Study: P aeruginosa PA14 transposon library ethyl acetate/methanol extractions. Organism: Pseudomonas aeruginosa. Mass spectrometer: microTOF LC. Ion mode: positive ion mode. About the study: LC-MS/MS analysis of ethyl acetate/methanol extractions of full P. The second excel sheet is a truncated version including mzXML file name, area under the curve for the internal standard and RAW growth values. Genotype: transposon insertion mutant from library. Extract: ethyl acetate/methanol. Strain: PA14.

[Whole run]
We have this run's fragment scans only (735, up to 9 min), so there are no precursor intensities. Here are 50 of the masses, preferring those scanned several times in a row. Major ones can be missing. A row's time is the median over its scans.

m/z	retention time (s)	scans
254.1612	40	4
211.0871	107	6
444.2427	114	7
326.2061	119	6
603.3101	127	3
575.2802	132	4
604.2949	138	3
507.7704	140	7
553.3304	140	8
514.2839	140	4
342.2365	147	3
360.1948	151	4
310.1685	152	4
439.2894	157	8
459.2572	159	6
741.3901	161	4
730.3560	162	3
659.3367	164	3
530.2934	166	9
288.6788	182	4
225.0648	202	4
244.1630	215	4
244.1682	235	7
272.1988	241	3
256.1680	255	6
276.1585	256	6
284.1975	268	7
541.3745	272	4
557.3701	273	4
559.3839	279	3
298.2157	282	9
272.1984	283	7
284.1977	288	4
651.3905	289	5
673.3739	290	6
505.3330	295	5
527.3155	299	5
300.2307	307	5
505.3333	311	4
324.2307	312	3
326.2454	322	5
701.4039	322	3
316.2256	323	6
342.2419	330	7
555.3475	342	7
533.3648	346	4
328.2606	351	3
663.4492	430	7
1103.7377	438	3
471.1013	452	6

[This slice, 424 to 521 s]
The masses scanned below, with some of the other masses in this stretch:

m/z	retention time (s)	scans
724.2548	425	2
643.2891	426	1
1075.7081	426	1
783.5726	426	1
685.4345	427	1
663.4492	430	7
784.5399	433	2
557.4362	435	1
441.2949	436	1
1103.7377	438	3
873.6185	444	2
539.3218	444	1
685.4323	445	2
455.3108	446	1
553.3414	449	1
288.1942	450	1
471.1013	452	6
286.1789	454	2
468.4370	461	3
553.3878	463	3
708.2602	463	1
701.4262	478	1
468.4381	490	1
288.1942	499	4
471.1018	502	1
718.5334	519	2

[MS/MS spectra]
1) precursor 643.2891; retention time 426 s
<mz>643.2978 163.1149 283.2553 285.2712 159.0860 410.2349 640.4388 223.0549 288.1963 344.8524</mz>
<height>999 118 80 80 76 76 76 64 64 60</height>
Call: Ion formula probably C33H50NaO7P2+. This ion alone may not settle the call.

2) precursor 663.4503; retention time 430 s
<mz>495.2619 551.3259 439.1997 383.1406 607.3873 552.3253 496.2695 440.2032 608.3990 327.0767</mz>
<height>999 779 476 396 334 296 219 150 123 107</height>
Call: Mass differences fit C4H8 to 607.3873. [M+H]+ of C42H63O4P, probably Tris(2,4-di-tert-butylphenyl)phosphate, CC(C)(C)c1ccc(OP(=O)(Oc2ccc(C(C)(C)C)cc2C(C)(C)C)Oc2ccc(C(C)(C)C)cc2C(C)(C)C)c(C(C)(C)C)c1.
Candidates for C42H63O4P [M+H]+, with the chance of each:
- Tris(2,4-di-tert-butylphenyl)phosphate, CC(C)(C)c1ccc(OP(=O)(Oc2ccc(C(C)(C)C)cc2C(C)(C)C)Oc2ccc(C(C)(C)C)cc2C(C)(C)C)c(C(C)(C)C)c1, p=83%
- not listed, p=17%

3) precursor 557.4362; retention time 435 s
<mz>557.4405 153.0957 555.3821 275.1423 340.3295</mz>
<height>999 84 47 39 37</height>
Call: Ion formula probably C30H62NaO7+. This ion alone may not settle the call.

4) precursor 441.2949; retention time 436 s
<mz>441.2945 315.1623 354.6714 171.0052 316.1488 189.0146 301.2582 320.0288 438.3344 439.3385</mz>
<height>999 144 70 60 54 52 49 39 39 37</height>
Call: Ion formula C26H42NaO4+; adduct and structure open. This scan alone may not settle the call.

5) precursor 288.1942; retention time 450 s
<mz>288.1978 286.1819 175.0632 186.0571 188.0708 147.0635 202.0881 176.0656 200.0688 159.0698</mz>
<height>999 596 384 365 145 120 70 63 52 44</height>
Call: Ion formula C18H26NO2+; adduct and structure open.

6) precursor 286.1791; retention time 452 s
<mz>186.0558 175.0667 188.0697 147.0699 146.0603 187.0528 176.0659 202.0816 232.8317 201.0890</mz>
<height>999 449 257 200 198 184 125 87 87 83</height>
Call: Ion formula probably C18H24NO2+.
Candidates for C18H23NO2 [M+H]+, with the chance of each:
- 1-hydroxy-2-(non-1-en-1-yl)quinolin-4-one, CCCCCCCC=Cc1cc(=O)c2ccccc2n1O, p=20%
- 1-hydroxy-2-[(E)-non-2-enyl]quinolin-4-one, CCCCCCC=CCc1cc(=O)c2ccccc2n1O, p=10%
- not listed, p=70%

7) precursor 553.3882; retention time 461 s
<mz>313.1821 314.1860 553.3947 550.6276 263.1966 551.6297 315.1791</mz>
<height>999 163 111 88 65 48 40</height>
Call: C30H58NaO5S+; most likely C30H58O5S as [M+Na]+. No structure assigned.
Candidates for C30H58O5S [M+Na]+, with the chance of each:
- Didodecyl 3,3'-sulphinylbispropionate, CCCCCCCCCCCCOC(=O)CC[S+]([O-])CCC(=O)OCCCCCCCCCCCC, p=37%
- not listed, p=63%

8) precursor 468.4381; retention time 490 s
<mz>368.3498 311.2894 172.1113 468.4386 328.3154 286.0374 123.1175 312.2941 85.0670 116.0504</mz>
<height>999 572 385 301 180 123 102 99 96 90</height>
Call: Ion formula probably C29H58NO3+. This scan alone may not settle the call.

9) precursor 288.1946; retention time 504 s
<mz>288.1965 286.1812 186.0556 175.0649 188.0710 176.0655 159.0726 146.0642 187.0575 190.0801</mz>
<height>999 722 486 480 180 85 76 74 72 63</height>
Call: Ion formula C18H26NO2+; adduct and structure open.

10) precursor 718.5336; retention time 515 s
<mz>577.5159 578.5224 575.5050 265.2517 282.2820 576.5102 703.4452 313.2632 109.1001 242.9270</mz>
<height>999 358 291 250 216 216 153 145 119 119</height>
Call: Mass differences fit C2H8NO4P to 577.5159. Ion formula probably C39H77NO8P+. This scan alone may not settle the call.

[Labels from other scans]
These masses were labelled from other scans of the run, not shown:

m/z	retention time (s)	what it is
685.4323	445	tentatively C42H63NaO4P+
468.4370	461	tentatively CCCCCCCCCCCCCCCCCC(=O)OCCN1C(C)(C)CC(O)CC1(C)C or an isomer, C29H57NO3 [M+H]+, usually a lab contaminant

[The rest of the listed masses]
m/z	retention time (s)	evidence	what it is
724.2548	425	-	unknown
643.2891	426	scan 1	tentatively C33H50NaO7P2+
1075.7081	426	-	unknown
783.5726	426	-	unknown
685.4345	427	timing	probably [M+Na]+ of the molecule that gives 663.4492 (likely Tris(2,4-di-tert-butylphenyl)phosphate), usually a lab contaminant
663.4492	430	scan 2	likely Tris(2,4-di-tert-butylphenyl)phosphate, C42H63O4P [M+H]+, usually a lab contaminant
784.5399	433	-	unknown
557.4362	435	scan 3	tentatively C30H62NaO7+
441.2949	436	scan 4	probably C26H42NaO4+
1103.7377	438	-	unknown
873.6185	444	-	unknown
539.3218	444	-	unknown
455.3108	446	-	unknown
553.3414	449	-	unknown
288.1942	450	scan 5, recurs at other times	probably C18H26NO2+ (perhaps background, or a peak's tail)
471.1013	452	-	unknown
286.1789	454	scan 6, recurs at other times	tentatively C18H24NO2+ (perhaps background, or a peak's tail)
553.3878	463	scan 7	probably C30H58O5S [M+Na]+
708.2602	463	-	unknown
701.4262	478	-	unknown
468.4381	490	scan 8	tentatively C29H58NO3+
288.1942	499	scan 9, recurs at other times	probably C18H26NO2+ (perhaps background, or a peak's tail)
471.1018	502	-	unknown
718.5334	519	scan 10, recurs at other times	tentatively C39H77NO8P+ (perhaps background, or a peak's tail)

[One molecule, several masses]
- At 430 s, 2 masses probably come from one molecule, likely Tris(2,4-di-tert-butylphenyl)phosphate (C42H63O4P), usually a lab contaminant: 663.4492 [M+H]+ and 685.4345 [M+Na]+.